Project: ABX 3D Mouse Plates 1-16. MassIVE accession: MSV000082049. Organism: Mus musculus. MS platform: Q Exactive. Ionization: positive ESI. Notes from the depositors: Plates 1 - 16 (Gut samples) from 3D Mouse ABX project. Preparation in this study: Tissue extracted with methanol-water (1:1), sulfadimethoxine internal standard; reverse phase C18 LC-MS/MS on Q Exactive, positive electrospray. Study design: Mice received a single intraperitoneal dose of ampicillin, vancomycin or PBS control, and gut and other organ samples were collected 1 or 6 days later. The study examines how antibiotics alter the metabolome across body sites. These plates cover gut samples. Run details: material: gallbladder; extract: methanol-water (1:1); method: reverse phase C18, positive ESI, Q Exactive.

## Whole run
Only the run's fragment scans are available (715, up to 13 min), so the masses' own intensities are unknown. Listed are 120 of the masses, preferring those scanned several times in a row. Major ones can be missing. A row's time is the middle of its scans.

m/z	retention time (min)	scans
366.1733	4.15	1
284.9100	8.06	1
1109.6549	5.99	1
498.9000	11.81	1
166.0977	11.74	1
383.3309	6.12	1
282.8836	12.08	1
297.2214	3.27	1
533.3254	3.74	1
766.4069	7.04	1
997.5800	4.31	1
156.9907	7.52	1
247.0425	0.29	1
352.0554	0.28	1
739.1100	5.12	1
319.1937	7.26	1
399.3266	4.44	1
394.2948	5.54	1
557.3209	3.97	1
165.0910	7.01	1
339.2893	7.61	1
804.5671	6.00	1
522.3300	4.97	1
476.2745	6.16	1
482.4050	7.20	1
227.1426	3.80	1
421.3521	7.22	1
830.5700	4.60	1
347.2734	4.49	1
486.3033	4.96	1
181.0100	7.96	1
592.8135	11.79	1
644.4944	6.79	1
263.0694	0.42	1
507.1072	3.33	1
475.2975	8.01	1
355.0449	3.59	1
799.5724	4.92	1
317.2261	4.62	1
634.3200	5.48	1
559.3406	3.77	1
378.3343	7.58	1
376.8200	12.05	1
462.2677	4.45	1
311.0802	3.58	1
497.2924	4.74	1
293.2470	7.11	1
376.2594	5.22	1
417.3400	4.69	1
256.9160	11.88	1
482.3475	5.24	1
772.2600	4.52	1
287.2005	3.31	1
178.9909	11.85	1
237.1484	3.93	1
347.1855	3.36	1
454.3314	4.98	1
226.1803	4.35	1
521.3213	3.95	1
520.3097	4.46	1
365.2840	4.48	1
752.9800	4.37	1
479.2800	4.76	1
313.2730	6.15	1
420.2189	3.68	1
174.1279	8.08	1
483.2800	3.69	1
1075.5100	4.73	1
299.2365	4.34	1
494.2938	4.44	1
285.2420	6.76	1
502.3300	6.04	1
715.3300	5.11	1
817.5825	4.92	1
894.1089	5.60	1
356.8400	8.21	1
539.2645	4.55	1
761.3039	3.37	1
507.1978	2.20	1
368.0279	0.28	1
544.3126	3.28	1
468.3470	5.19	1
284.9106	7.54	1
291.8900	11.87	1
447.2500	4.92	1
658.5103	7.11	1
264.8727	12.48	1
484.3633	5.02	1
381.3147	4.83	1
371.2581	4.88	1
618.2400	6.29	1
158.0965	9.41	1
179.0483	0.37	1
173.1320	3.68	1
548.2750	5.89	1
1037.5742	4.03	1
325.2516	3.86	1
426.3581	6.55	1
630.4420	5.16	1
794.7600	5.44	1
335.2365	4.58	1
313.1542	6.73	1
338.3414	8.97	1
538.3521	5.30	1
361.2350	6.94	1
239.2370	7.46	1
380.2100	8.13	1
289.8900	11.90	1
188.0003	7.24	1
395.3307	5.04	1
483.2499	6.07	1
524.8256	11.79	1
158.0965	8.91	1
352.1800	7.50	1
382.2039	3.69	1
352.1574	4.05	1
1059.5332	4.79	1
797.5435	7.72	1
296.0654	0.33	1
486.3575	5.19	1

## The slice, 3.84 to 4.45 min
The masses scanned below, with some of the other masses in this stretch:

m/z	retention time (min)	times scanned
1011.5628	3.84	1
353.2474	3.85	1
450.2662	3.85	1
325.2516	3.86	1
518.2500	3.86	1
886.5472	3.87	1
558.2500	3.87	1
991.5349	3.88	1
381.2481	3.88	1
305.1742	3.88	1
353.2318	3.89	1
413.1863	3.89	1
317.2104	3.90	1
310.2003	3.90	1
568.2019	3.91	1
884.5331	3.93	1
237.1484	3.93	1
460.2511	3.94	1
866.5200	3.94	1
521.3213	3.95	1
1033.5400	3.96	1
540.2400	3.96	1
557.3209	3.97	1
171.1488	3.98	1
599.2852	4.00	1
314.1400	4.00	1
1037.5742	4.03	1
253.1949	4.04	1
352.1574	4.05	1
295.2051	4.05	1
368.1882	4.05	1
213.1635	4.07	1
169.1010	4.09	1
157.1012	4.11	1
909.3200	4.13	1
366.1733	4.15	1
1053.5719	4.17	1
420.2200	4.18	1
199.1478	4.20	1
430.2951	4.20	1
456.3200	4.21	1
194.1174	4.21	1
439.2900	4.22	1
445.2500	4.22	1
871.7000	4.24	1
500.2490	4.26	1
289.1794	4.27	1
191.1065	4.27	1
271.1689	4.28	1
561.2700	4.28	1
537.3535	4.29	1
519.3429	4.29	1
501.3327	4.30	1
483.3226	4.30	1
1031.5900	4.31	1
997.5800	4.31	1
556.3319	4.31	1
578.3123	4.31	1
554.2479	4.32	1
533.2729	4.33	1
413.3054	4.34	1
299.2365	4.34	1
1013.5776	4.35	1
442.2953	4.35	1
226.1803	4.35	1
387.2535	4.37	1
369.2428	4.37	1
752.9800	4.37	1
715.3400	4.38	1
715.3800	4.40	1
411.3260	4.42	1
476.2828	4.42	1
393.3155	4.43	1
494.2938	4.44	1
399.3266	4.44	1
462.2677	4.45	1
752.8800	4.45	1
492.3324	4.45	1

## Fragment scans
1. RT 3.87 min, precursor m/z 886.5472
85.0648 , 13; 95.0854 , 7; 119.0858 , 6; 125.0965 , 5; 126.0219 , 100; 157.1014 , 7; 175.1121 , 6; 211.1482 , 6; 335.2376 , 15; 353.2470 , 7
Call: Small ions: 157.1014 C12H13+, 125.0965 C8H13O+, 119.0858 C9H11+, 95.0854 C7H11+, 85.0648 C5H9O+.

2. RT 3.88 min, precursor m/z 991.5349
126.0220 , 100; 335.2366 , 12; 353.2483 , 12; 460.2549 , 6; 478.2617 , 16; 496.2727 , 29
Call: Tentative composition C52H83N2O12S2+. Estimated probability 0.71.
Fragment ions:
- m/z 126.0220 C2H8NO3S+
- m/z 496.2727 C26H42NO6S+

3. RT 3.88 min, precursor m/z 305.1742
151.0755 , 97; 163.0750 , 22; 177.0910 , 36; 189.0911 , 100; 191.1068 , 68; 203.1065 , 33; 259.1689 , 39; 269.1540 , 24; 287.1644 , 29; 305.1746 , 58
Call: The ion is C18H25O4+. Estimated probability 1.00.
Fragment ions:
- m/z 151.0755 C9H11O2+ loss of C9H14O2
- m/z 163.0750 C10H11O2+ loss of C8H14O2
- m/z 177.0910 C11H13O2+ loss of C7H12O2
- m/z 189.0911 C12H13O2+ loss of C6H12O2
- m/z 191.1068 C12H15O2+ loss of C6H10O2
- m/z 203.1065 C13H15O2+ loss of C5H10O2
- m/z 259.1689 C17H23O2+ loss of CH2O2
- m/z 269.1540 C18H21O2+ loss of 2 H2O
- m/z 287.1644 C18H23O3+ loss of H2O
- m/z 305.1746 precursor

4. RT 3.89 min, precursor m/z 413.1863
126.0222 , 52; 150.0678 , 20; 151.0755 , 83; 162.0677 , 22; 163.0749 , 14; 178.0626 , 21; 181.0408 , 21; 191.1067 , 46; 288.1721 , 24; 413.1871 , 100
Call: Tentative formulas, best first: C23H26FN2O4+, score 0.10.

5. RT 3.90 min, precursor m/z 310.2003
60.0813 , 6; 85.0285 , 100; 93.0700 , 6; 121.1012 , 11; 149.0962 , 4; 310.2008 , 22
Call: [M+H]+ of CAR 10:3, C17H27NO4 (rule-based lipid annotation).
Fragment ions:
- m/z 60.0813 C3H10N+
- m/z 85.0285 C4H5O2+
- m/z 93.0700 C7H9+
- m/z 121.1012 C9H13+ loss of C8H15NO4
- m/z 149.0962 C10H13O+ loss of C7H15NO3
- m/z 310.2008 precursor

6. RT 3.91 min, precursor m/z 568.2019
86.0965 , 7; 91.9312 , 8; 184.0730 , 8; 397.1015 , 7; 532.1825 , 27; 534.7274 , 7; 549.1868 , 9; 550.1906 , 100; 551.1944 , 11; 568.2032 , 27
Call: Tentative formulas, best first: C26H34NO13+, score 0.93. If right, neutral C26H33NO13, [M+H]+. Under C26H34NO13+: peaks explained: 550.1906 C26H32NO12+, 532.1825 C26H30NO11+, 86.0965 C5H12N+. Neutral losses: H2O to 550.1906, 2 H2O to 532.1825.

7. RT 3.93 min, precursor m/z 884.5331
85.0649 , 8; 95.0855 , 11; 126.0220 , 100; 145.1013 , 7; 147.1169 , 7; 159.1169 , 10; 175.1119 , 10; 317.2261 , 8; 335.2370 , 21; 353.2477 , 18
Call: Ion C42H82N3O12S2+, likely [2M+NH4]+ of C21H39NO6S; structure open. This ion alone may not settle the call. Estimated probability 0.71.
Fragment ions:
- m/z 85.0649 C5H9O+
- m/z 95.0855 C7H11+
- m/z 126.0220 C2H8NO3S+
- m/z 145.1013 C11H13+
- m/z 147.1169 C11H15+
- m/z 159.1169 C12H15+
- m/z 175.1119 C12H15O+

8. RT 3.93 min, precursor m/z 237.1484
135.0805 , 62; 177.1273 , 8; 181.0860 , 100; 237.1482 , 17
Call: The ion is C14H21O3+. Estimated probability 1.00.
Fragment ions:
- m/z 135.0805 C9H11O+ loss of C5H10O2
- m/z 177.1273 C12H17O+ loss of C2H4O2
- m/z 181.0860 C10H13O3+ loss of C4H8
- m/z 237.1482 precursor

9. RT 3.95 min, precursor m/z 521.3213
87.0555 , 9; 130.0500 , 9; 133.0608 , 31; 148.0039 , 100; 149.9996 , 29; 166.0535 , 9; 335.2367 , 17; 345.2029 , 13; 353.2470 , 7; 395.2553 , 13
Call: Small ions: 130.0500 C5H8NO3+, 87.0555 C3H7N2O+.

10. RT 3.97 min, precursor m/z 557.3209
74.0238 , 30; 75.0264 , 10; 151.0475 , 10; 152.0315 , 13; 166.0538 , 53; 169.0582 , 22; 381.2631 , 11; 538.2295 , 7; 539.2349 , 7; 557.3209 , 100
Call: Ion C29H46N2NaO7+, likely [M+Na]+ of C29H46N2O7; structure open. This ion alone may not settle the call. Estimated probability 0.73.
Fragment ions:
- m/z 74.0238 C2H4NO2+
- m/z 151.0475 C5H8N2NaO2+
- m/z 152.0315 C5H7NNaO3+
- m/z 169.0582 C5H10N2NaO3+
- m/z 381.2631 C22H37O5+ loss of C7H9N2NaO2
- m/z 557.3209 precursor

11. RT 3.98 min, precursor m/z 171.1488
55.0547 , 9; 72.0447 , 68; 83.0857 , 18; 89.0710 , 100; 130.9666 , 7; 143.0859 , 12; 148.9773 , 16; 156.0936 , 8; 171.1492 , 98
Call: [M+H]+ of C9H18N2O; best candidate, uncertain: 3-Cyclohexyl-1,1-dimethylurea, CN(C)C(=O)NC1CCCCC1. Estimated probability 0.55.
Candidates for C9H18N2O [M+H]+, with the chance of each:
- 3-Cyclohexyl-1,1-dimethylurea, CN(C)C(=O)NC1CCCCC1: 0.55
- other: 0.45
Fragment ions:
- m/z 55.0547 C4H7+ loss of C5H12N2O
- m/z 72.0447 C3H6NO+ loss of C6H13N
- m/z 83.0857 C6H11+ loss of C3H8N2O
- m/z 89.0710 C3H9N2O+ loss of C6H10
- m/z 171.1492 precursor

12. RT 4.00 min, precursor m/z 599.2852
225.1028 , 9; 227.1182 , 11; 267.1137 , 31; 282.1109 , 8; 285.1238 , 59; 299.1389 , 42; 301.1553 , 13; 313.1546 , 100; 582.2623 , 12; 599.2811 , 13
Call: Ion C34H39N4O6+, likely [M+H]+ of C34H38N4O6; structure open. Estimated probability 0.96. Likely class: Tetrapyrroles and derivatives.
Candidates for C34H38N4O6 [M+H]+, with the chance of each:
- C=CC1=C(C)C(=Cc2[nH]c(Cc3[nH]c(C=C4NC(=O)C(C)=C4C=C)c(C)c3CCC(=O)O)c(CCC(=O)OC)c2C)NC1=O: 0.11
- C=CC1=C(C)C(=O)NC1=Cc1[nH]c(Cc2[nH]c(C=C3NC(=O)C(C)=C3C=C)c(C)c2CCC(=O)OC)c(CCC(=O)O)c1C: 0.05
- C=CC1=C(C)C(=O)NC1=CC1=NC(C(C)c2[nH]c(C=C3NC(=O)C(C)=C3C=C)c(C)c2CCC(=O)O)C(CCC(=O)O)=C1C: 0.05
- other: 0.79
Fragment ions:
- m/z 225.1028 C14H13N2O+
- m/z 227.1182 C14H15N2O+
- m/z 267.1137 C16H15N2O2+
- m/z 285.1238 C16H17N2O3+
- m/z 299.1389 C17H19N2O3+
- m/z 301.1553 C17H21N2O3+
- m/z 313.1546 C18H21N2O3+
- m/z 582.2623 C34H36N3O6+ loss of NH3
- m/z 599.2811 precursor

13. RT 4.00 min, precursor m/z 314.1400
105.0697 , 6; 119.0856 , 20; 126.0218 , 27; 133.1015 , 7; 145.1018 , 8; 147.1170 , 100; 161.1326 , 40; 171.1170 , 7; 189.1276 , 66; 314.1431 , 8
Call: Tentative composition C15H24NO4S+. Estimated probability 0.69.
Fragment ions:
- m/z 105.0697 C8H9+
- m/z 119.0856 C9H11+ loss of C6H13NO4S
- m/z 126.0218 C2H8NO3S+ loss of C13H16O
- m/z 133.1015 C10H13+ loss of C5H11NO4S
- m/z 145.1018 C11H13+ loss of C4H11NO4S
- m/z 147.1170 C11H15+ loss of C4H9NO4S
- m/z 161.1326 C12H17+ loss of C3H7NO4S
- m/z 171.1170 C13H15+
- m/z 189.1276 C13H17O+ loss of C2H7NO3S
- m/z 314.1431 precursor

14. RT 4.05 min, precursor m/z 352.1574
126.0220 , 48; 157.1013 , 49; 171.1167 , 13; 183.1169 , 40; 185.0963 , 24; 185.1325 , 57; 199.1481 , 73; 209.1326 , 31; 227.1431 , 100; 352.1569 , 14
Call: Tentative composition C18H26NO4S+. Estimated probability 0.64.
Fragment ions:
- m/z 126.0220 C2H8NO3S+
- m/z 157.1013 C12H13+ loss of C6H13NO4S
- m/z 171.1167 C13H15+ loss of C5H11NO4S
- m/z 183.1169 C14H15+ loss of C4H11NO4S
- m/z 185.0963 C13H13O+ loss of C5H13NO3S
- m/z 185.1325 C14H17+ loss of C4H9NO4S
- m/z 199.1481 C15H19+ loss of C3H7NO4S
- m/z 209.1326 C16H17+
- m/z 227.1431 C16H19O+ loss of C2H7NO3S
- m/z 352.1569 precursor

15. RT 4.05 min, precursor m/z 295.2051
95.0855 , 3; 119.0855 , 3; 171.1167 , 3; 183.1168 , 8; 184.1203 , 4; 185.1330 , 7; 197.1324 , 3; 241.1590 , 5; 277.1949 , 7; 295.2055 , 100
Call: Tentative composition C21H27O+. A better scan would help confirm this. Estimated probability 0.87.
Candidates for C21H28O2 [M+H-H2O]+, with the chance of each:
- Tibolone, C#CC1(O)CCC2C3C(C)CC4=C(CCC(=O)C4)C3CCC21C: 0.10
- other: 0.90
Fragment ions:
- m/z 95.0855 C7H11+
- m/z 119.0855 C9H11+ loss of C12H16O
- m/z 171.1167 C13H15+ loss of C8H12O
- m/z 183.1168 C14H15+ loss of C7H12O
- m/z 185.1330 C14H17+ loss of C7H10O
- m/z 197.1324 C15H17+ loss of C6H10O
- m/z 241.1590 C17H21O+ loss of C4H6
- m/z 277.1949 C21H25+ loss of H2O
- m/z 295.2055 precursor

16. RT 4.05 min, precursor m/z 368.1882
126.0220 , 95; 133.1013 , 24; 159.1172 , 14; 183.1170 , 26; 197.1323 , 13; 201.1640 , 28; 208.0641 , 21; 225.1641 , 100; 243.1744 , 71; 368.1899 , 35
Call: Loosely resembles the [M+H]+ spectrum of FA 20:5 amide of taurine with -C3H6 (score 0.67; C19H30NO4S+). Tentative formulas, best first: C19H30NO4S+, score 0.55. If right, neutral C19H29NO4S, [M+H]+. Under C19H30NO4S+: fragment formulas: 243.1744 C17H23O+, 225.1641 C17H21+, 208.0641 C7H14NO4S+, 201.1640 C15H21+, 197.1323 C15H17+, 183.1170 C14H15+, 159.1172 C12H15+, 133.1013 C10H13+, 126.0220 C2H8NO3S+.

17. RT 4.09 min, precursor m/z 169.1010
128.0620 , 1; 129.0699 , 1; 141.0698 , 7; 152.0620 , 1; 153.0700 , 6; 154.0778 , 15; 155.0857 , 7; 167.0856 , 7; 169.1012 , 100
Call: The ion is C13H13+. Estimated probability 1.00.
Fragment ions:
- m/z 129.0699 C10H9+ loss of C3H4
- m/z 141.0698 C11H9+ loss of C2H4
- m/z 153.0700 C12H9+ loss of CH4
- m/z 154.0778 C12H10+•
- m/z 155.0857 C12H11+ loss of CH2
- m/z 169.1012 precursor

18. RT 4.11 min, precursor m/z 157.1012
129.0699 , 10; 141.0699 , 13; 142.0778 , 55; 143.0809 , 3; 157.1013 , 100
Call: The ion is C12H13+. Estimated probability 1.00.
Fragment ions:
- m/z 129.0699 C10H9+ loss of C2H4
- m/z 141.0699 C11H9+ loss of CH4
- m/z 142.0778 C11H10+•
- m/z 157.1013 precursor

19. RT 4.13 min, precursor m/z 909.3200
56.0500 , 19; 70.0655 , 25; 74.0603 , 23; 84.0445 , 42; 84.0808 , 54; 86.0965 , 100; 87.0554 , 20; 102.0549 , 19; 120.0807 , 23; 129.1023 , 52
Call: Small ions: 129.1023 C6H13N2O+, 120.0807 C8H10N+, 102.0549 C4H8NO2+, 87.0554 C3H7N2O+, 86.0965 C5H12N+, 84.0808 C5H10N+, 84.0445 C4H6NO+, 74.0603 C3H8NO+, 70.0655 C4H8N+, 56.0500 C3H6N+.

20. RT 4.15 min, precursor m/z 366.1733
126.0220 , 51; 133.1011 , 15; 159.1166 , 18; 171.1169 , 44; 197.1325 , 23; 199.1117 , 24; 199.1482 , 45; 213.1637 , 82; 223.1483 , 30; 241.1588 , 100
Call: Tentative formulas, best first: C19H28NO4S+, score 0.70. If right, neutral C19H27NO4S, [M+H]+. Under C19H28NO4S+: fragment formulas: 241.1588 C17H21O+, 223.1483 C17H19+, 213.1637 C16H21+, 199.1482 C15H19+, 199.1117 C14H15O+, 197.1325 C15H17+, 171.1169 C13H15+, 159.1166 C12H15+, 133.1011 C10H13+, 126.0220 C2H8NO3S+.

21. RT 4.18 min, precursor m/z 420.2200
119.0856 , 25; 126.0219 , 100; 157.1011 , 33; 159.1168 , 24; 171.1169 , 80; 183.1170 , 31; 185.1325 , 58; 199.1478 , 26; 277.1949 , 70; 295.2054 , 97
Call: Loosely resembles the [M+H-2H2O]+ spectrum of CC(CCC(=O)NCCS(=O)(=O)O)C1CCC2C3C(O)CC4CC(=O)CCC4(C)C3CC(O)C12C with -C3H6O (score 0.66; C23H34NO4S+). Tentative formulas, best first: C23H34NO4S+, score 0.88. If right, neutral C23H33NO4S, [M+H]+. Under C23H34NO4S+: fragment formulas: 295.2054 C21H27O+, 277.1949 C21H25+, 199.1478 C15H19+, 185.1325 C14H17+, 183.1170 C14H15+, 171.1169 C13H15+, 159.1168 C12H15+, 157.1011 C12H13+, 126.0219 C2H8NO3S+, 119.0856 C9H11+.

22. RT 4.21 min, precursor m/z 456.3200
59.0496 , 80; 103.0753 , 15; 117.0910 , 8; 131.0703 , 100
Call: Small ions: 131.0703 C6H11O3+, 117.0910 C6H13O2+, 103.0753 C5H11O2+, 59.0496 C3H7O+.

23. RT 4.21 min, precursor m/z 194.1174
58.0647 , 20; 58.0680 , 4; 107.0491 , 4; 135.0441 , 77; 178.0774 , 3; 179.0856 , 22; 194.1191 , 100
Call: [M]+ of C11H16NO2; best candidate, uncertain: (4-carboxyphenyl)methyl-trimethylazanium, C[N+](C)(C)Cc1ccc(C(=O)O)cc1. Estimated probability 0.56.
Candidates for C11H16NO2 [M]+, with the chance of each:
- (4-carboxyphenyl)methyl-trimethylazanium, C[N+](C)(C)Cc1ccc(C(=O)O)cc1: 0.56
- (3-carboxyphenyl)methyl-trimethylazanium, C[N+](C)(C)Cc1cccc(C(=O)O)c1: 0.06
- other: 0.38
Fragment ions:
- m/z 58.0647 C3H8N+ loss of C8H8O2
- m/z 107.0491 C7H7O+ loss of C4H9NO
- m/z 135.0441 C8H7O2+ loss of C3H9N
- m/z 194.1191 precursor

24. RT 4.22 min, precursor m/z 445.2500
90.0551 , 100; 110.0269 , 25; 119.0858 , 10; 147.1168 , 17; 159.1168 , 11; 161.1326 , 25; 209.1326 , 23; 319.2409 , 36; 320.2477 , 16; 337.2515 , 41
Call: Small ions: 161.1326 C12H17+, 159.1168 C12H15+, 147.1168 C11H15+, 119.0858 C9H11+, 90.0551 C3H8NO2+.

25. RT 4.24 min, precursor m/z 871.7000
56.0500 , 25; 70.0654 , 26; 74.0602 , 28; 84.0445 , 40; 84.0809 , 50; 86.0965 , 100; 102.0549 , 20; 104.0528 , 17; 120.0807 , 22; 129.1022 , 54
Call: Small ions: 129.1022 C6H13N2O+, 120.0807 C8H10N+, 102.0549 C4H8NO2+, 86.0965 C5H12N+, 84.0809 C5H10N+, 84.0445 C4H6NO+, 74.0602 C3H8NO+, 70.0654 C4H8N+, 56.0500 C3H6N+.

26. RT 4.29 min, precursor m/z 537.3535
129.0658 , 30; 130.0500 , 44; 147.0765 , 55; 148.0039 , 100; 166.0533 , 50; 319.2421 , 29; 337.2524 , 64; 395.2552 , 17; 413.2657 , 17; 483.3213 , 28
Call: Likely Gln-CA, CC(CCC(=O)NC(CCC(N)=O)C(=O)O)C1CCC2C3C(O)CC4CC(O)CCC4(C)C3CC(O)C12C or a close isomer (C29H48N2O7, [M+H]+). Estimated probability 0.84. Likely class: Steroids and steroid derivatives.
Candidates for C29H48N2O7 [M+H]+, with the chance of each:
- Gln-CA, CC(CCC(=O)NC(CCC(N)=O)C(=O)O)C1CCC2C3C(O)CC4CC(O)CCC4(C)C3CC(O)C12C: 0.21
- other: 0.79
Fragment ions:
- m/z 129.0658 C5H9N2O2+
- m/z 130.0500 C5H8NO3+
- m/z 147.0765 C5H11N2O3+
- m/z 166.0533 C11H6N2+•
- m/z 395.2552 C21H35N2O5+ loss of C8H14O2
- m/z 413.2657 C21H37N2O6+ loss of C8H12O
- m/z 483.3213 C29H43N2O4+ loss of 3 H2O

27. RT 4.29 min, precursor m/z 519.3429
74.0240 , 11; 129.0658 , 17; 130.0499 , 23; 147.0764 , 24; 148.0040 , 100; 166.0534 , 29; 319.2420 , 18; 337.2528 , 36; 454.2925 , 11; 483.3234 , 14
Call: Appears at about the same time as scan 26, and the two masses fit one molecule, C29H48N2O7, as [M+H]+ there and [M+H-H2O]+ here. [M+H-H2O]+ of C29H48N2O7; a weak lead is Gln-CA, CC(CCC(=O)NC(CCC(N)=O)C(=O)O)C1CCC2C3C(O)CC4CC(O)CCC4(C)C3CC(O)C12C or something close to it. Estimated probability 0.63. Likely class: Steroids and steroid derivatives.
Fragment ions:
- m/z 74.0240 C2H4NO2+
- m/z 129.0658 C5H9N2O2+
- m/z 130.0499 C5H8NO3+
- m/z 147.0764 C5H11N2O3+
- m/z 166.0534 C11H6N2+•
- m/z 337.2528 C24H33O+ loss of C5H14N2O5
- m/z 483.3234 C29H43N2O4+ loss of 2 H2O

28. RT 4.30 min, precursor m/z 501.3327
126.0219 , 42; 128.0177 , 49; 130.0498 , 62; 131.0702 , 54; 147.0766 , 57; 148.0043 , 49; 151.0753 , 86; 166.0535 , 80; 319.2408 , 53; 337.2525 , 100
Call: Comes out with scan 26, and the two masses fit one molecule, C29H48N2O7, as [M+H]+ there and [M+H-2H2O]+ here. Likely Gln-CA, CC(CCC(=O)NC(CCC(N)=O)C(=O)O)C1CCC2C3C(O)CC4CC(O)CCC4(C)C3CC(O)C12C or a close isomer (C29H48N2O7, [M+H-2H2O]+). Estimated probability 0.76. Likely class: Steroids and steroid derivatives. A better scan would help confirm this.
Candidates for C29H48N2O7 [M+H-2H2O]+, with the chance of each:
- Gln-CA, CC(CCC(=O)NC(CCC(N)=O)C(=O)O)C1CCC2C3C(O)CC4CC(O)CCC4(C)C3CC(O)C12C: 0.42
- other: 0.58
Fragment ions:
- m/z 130.0498 C5H8NO3+
- m/z 131.0702 C6H11O3+
- m/z 147.0766 C5H11N2O3+
- m/z 151.0753 C9H11O2+
- m/z 166.0535 C11H6N2+•
- m/z 337.2525 C24H33O+ loss of C5H12N2O4

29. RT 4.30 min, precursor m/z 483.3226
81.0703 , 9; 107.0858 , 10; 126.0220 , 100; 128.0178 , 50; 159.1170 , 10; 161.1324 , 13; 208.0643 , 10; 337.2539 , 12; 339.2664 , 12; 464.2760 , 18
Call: Small ions: 161.1324 C12H17+, 159.1170 C12H15+, 107.0858 C8H11+, 81.0703 C6H9+.

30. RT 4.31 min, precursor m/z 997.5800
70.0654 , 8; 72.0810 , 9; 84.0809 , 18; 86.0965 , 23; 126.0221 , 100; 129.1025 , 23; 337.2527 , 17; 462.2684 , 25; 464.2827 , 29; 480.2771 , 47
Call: Small ions: 129.1025 C6H13N2O+, 86.0965 C5H12N+, 84.0809 C5H10N+, 72.0810 C4H10N+, 70.0654 C4H8N+.

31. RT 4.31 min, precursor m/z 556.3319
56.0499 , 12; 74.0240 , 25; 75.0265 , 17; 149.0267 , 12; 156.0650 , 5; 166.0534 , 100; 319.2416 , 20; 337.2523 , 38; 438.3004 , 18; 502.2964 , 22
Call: Ion C29H50NO7S+, likely [M+H]+ of C29H49NO7S; structure open. Estimated probability 0.98. Likely class: Steroids and steroid derivatives.
Candidates for C29H49NO7S [M+H]+, with the chance of each:
- CC(CCC(=O)NC(CCS(C)=O)C(=O)O)C1CCC2C3C(O)CC4CC(O)CCC4(C)C3CC(O)C12C (in silico): 0.17
- CC(CCC(=O)NC(CCS(C)=O)C(=O)O)C1CCC2C3C(O)C(O)C4CC(O)CCC4(C)C3CCC12C (in silico): 0.04
- other: 0.79
Fragment ions:
- m/z 56.0499 C3H6N+
- m/z 74.0240 C2H4NO2+
- m/z 75.0265 C3H7S+
- m/z 149.0267 C5H9O3S+
- m/z 156.0650 C7H10NO3+
- m/z 166.0534 C5H12NO3S+
- m/z 438.3004 C28H40NO3+
- m/z 502.2964 C26H46O7S+•

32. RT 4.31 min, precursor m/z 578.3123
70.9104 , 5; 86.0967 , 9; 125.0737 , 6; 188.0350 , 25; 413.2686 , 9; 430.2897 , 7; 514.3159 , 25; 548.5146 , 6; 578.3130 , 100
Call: Comes out with scan 31, and the two masses fit one molecule, C29H49NO7S, as [M+H]+ there and [M+Na]+ here. The ion is then C29H49NNaO7S+.
Candidates for C29H49NO7S [M+Na]+, with the chance of each:
- CC(CCC(=O)N1CCCC1CS(=O)(=O)O)C1CCC2C3C(O)CC4CC(O)CCC4(C)C3CC(O)C12C: 0.11
- CC(CCC(=O)N1CCCC(S(=O)(=O)O)C1)C1CCC2C3C(O)CC4CC(O)CCC4(C)C3CC(O)C12C: 0.04
- other: 0.85
Fragment ions:
- m/z 86.0967 C5H12N+
- m/z 578.3130 precursor

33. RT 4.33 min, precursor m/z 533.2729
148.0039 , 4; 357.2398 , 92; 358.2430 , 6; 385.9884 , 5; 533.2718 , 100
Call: Ion C27H42NaO9+, likely [M+Na]+ of C27H42O9; structure open. Estimated probability 0.79. Likely class: Steroids and steroid derivatives. A better scan would help confirm this.
Candidates for C27H42O9 [M+Na]+, with the chance of each:
- 17alpha-hydroxypregnanolone glucuronide, CC(=O)C1(O)CCC2C3CCC4CC(OC5OC(C(=O)O)C(O)C(O)C5O)CCC4(C)C3CCC21C: 0.06
- CC12CCC(O)CC1CCC1C2CCC2(C)C(C(=O)COC3OC(C(=O)O)C(O)C(O)C3O)CCC12: 0.04
- other: 0.90
Fragment ions:
- m/z 357.2398 C21H34NaO3+ loss of C6H8O6
- m/z 533.2718 precursor

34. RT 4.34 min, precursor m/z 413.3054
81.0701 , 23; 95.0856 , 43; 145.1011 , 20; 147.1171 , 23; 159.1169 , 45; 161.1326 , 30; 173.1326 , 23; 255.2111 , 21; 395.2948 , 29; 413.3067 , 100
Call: Level 3: related to the [M+H-H2O]+ ion of 9-acetyl-17-hydroxy-10,14-dimethyl-20-oxahexacyclo[11.9.0.0<2,10>.0<4,9>.0<14, 19>.0<19,21>]docosane, CC(=O)C12CCCCC1CC1C3CC4OC45CC(O)CCC5(C)C3CCC12C, with +C2H4O (+44.0262 Da). Ion formula C27H41O3+. The scaffold is a hypothesis.
Fragment ions:
- m/z 81.0701 C6H9+
- m/z 95.0856 C7H11+
- m/z 145.1011 C11H13+
- m/z 147.1171 C11H15+
- m/z 159.1169 C12H15+
- m/z 161.1326 C12H17+
- m/z 173.1326 C13H17+
- m/z 395.2948 C27H39O2+ loss of H2O
- m/z 413.3067 precursor

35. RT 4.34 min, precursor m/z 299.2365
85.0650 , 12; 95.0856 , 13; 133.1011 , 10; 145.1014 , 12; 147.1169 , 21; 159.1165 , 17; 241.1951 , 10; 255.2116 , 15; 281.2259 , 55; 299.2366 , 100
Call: The ion is C21H31O+. Estimated probability 1.00. Likely class: Steroids and steroid derivatives.
Fragment ions:
- m/z 85.0650 C5H9O+
- m/z 95.0856 C7H11+
- m/z 133.1011 C10H13+ loss of C11H18O
- m/z 145.1014 C11H13+ loss of C10H18O
- m/z 147.1169 C11H15+ loss of C10H16O
- m/z 159.1165 C12H15+ loss of C9H16O
- m/z 241.1951 C18H25+ loss of C3H6O
- m/z 255.2116 C19H27+ loss of C2H4O
- m/z 281.2259 C21H29+ loss of H2O
- m/z 299.2366 precursor

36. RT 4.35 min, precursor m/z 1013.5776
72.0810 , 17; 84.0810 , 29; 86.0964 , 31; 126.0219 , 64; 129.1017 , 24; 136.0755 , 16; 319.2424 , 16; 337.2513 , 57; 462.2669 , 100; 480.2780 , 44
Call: Tentative composition C52H89N2O13S2+. This ion alone may not settle the call. Estimated probability 0.87.
Fragment ions:
- m/z 72.0810 C4H10N+
- m/z 84.0810 C5H10N+
- m/z 86.0964 C5H12N+
- m/z 126.0219 C2H8NO3S+
- m/z 129.1017 C6H13N2O+
- m/z 136.0755 C8H10NO+
- m/z 337.2513 C16H37N2O3S+
- m/z 462.2669 C26H40NO4S+
- m/z 480.2780 C26H42NO5S+

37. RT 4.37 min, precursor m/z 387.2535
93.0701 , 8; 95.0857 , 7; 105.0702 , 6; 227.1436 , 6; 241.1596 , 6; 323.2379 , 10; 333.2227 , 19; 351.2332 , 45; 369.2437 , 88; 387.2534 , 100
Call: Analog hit: 12-Ketolithocholic acid | CC(CCC(=O)O)C1CCC2C3CCC4CC(O)CCC4(C)C3CC(=O)C12C | [M+H-H2O]+ | delta +13.9793 | +O -H2. Ion formula C24H35O4+. Most simply CH2 oxidized to a carbonyl, position undetermined. Treat the relationship as a lead only.
Fragment ions:
- m/z 95.0857 C7H11+
- m/z 227.1436 C16H19O+ loss of C8H16O3
- m/z 241.1596 C17H21O+ loss of C7H14O3
- m/z 323.2379 C23H31O+ loss of CH2O2 + H2O
- m/z 333.2227 C24H29O+ loss of 3 H2O
- m/z 351.2332 C24H31O2+ loss of 2 H2O
- m/z 369.2437 C24H33O3+ loss of H2O
- m/z 387.2534 precursor

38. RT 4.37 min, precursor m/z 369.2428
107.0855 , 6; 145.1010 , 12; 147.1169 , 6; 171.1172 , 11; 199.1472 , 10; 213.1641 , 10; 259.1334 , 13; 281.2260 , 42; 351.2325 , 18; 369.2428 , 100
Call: The ion is C24H33O3+. Estimated probability 1.00. Likely class: Steroids and steroid derivatives.
Fragment ions:
- m/z 107.0855 C8H11+
- m/z 145.1010 C11H13+
- m/z 147.1169 C11H15+
- m/z 171.1172 C13H15+ loss of C11H18O3
- m/z 213.1641 C16H21+ loss of C8H12O3
- m/z 259.1334 C16H19O3+ loss of C8H14
- m/z 281.2260 C21H29+ loss of C3H4O3
- m/z 351.2325 C24H31O2+ loss of H2O
- m/z 369.2428 precursor

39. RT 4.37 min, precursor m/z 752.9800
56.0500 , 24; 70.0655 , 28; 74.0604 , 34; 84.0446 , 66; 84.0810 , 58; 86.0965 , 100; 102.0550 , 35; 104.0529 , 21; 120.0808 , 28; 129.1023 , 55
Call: Small ions: 129.1023 C6H13N2O+, 120.0808 C8H10N+, 102.0550 C4H8NO2+, 86.0965 C5H12N+, 84.0810 C5H10N+, 84.0446 C4H6NO+, 74.0604 C3H8NO+, 70.0655 C4H8N+, 56.0500 C3H6N+.

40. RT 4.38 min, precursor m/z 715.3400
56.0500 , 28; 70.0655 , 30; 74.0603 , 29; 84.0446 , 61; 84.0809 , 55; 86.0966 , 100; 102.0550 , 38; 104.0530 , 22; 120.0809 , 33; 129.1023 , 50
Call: Small ions: 129.1023 C6H13N2O+, 120.0809 C8H10N+, 102.0550 C4H8NO2+, 86.0966 C5H12N+, 84.0809 C5H10N+, 84.0446 C4H6NO+, 74.0603 C3H8NO+, 70.0655 C4H8N+, 56.0500 C3H6N+.

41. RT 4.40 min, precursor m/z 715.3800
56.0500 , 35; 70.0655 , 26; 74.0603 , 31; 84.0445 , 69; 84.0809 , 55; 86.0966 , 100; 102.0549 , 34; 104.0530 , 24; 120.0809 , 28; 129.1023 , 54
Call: Small ions: 129.1023 C6H13N2O+, 120.0809 C8H10N+, 102.0549 C4H8NO2+, 86.0966 C5H12N+, 84.0809 C5H10N+, 84.0445 C4H6NO+, 74.0603 C3H8NO+, 70.0655 C4H8N+, 56.0500 C3H6N+.

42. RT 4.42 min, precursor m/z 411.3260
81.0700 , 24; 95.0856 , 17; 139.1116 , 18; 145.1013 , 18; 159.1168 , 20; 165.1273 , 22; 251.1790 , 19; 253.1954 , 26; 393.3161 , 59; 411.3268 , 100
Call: The ion is C28H43O2+. Estimated probability 0.98. Likely class: Steroids and steroid derivatives.
Fragment ions:
- m/z 81.0700 C6H9+
- m/z 95.0856 C7H11+
- m/z 139.1116 C9H15O+
- m/z 145.1013 C11H13+
- m/z 159.1168 C12H15+
- m/z 165.1273 C11H17O+
- m/z 251.1790 C19H23+ loss of C9H20O2
- m/z 253.1954 C19H25+ loss of C9H18O2
- m/z 393.3161 C28H41O+ loss of H2O
- m/z 411.3268 precursor

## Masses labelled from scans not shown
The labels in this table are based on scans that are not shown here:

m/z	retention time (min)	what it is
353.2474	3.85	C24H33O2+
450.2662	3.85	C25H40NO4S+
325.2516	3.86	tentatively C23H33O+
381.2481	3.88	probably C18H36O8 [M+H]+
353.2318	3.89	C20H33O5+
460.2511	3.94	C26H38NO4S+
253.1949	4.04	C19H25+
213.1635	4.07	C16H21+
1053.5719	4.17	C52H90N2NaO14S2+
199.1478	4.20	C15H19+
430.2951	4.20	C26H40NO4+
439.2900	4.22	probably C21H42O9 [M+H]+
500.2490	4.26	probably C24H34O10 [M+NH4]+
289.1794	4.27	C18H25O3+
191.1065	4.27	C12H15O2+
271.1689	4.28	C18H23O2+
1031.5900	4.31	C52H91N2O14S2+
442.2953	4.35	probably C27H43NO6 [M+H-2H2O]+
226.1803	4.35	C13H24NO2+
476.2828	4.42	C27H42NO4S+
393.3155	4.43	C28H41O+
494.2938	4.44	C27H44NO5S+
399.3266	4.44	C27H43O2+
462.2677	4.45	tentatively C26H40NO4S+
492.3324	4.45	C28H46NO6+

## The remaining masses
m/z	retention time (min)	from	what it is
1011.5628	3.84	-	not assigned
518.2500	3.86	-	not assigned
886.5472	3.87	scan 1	not assigned
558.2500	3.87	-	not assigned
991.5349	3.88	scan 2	tentatively C52H83N2O12S2+
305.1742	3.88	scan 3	C18H25O4+
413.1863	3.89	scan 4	not assigned
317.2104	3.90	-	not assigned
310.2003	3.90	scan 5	CAR 10:3, C17H27NO4 [M+H]+
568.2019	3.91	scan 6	not assigned
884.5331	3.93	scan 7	probably C21H39NO6S [2M+NH4]+
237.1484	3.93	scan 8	C14H21O3+
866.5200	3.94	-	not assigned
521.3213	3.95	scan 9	not assigned
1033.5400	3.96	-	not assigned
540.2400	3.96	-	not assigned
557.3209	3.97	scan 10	probably C29H46N2O7 [M+Na]+
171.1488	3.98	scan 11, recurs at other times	tentatively 3-Cyclohexyl-1,1-dimethylurea, C9H18N2O [M+H]+ (perhaps background, or a peak's tail)
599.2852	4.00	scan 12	probably C34H38N4O6 [M+H]+
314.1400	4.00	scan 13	tentatively C15H24NO4S+
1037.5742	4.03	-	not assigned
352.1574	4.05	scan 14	tentatively C18H26NO4S+
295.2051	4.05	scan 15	tentatively C21H27O+
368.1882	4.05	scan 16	not assigned
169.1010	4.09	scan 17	C13H13+
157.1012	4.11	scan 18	C12H13+
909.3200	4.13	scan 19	not assigned
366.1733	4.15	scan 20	not assigned
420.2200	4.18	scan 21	not assigned
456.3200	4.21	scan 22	not assigned
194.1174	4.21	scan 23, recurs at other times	tentatively (4-carboxyphenyl)methyl-trimethylazanium, C11H16NO2 [M]+, usually a lab contaminant (perhaps background, or a peak's tail)
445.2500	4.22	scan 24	not assigned
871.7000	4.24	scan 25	not assigned
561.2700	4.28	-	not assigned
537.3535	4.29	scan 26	likely Gln-CA or an isomer, C29H48N2O7 [M+H]+
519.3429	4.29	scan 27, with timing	probably [M+H-H2O]+ of the molecule that gives 537.3535 (likely Gln-CA or an isomer)
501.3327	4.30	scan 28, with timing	probably [M+H-2H2O]+ of the molecule that gives 537.3535 (likely Gln-CA or an isomer)
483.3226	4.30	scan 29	not assigned
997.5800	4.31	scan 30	not assigned
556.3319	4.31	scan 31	probably C29H49NO7S [M+H]+
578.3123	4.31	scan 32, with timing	probably [M+Na]+ of the molecule that gives 556.3319 (C29H49NO7S)
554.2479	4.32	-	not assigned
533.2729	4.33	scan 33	probably C27H42O9 [M+Na]+
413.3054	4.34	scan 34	C27H41O3+
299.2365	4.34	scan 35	C21H31O+
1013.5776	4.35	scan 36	tentatively C52H89N2O13S2+
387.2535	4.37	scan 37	C24H35O4+
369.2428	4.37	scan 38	C24H33O3+
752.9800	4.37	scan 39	not assigned
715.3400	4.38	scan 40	not assigned
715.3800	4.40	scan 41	not assigned
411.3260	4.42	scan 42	C28H43O2+
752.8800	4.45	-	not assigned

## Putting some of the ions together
- At 4.29 min, 3 masses probably come from one molecule, likely Gln-CA or an isomer (C29H48N2O7): 537.3535 [M+H]+, 519.3429 [M+H-H2O]+ and 501.3327 [M+H-2H2O]+.
- At 4.31 min, 2 masses probably come from one molecule, C29H49NO7S: 556.3319 [M+H]+ and 578.3123 [M+Na]+.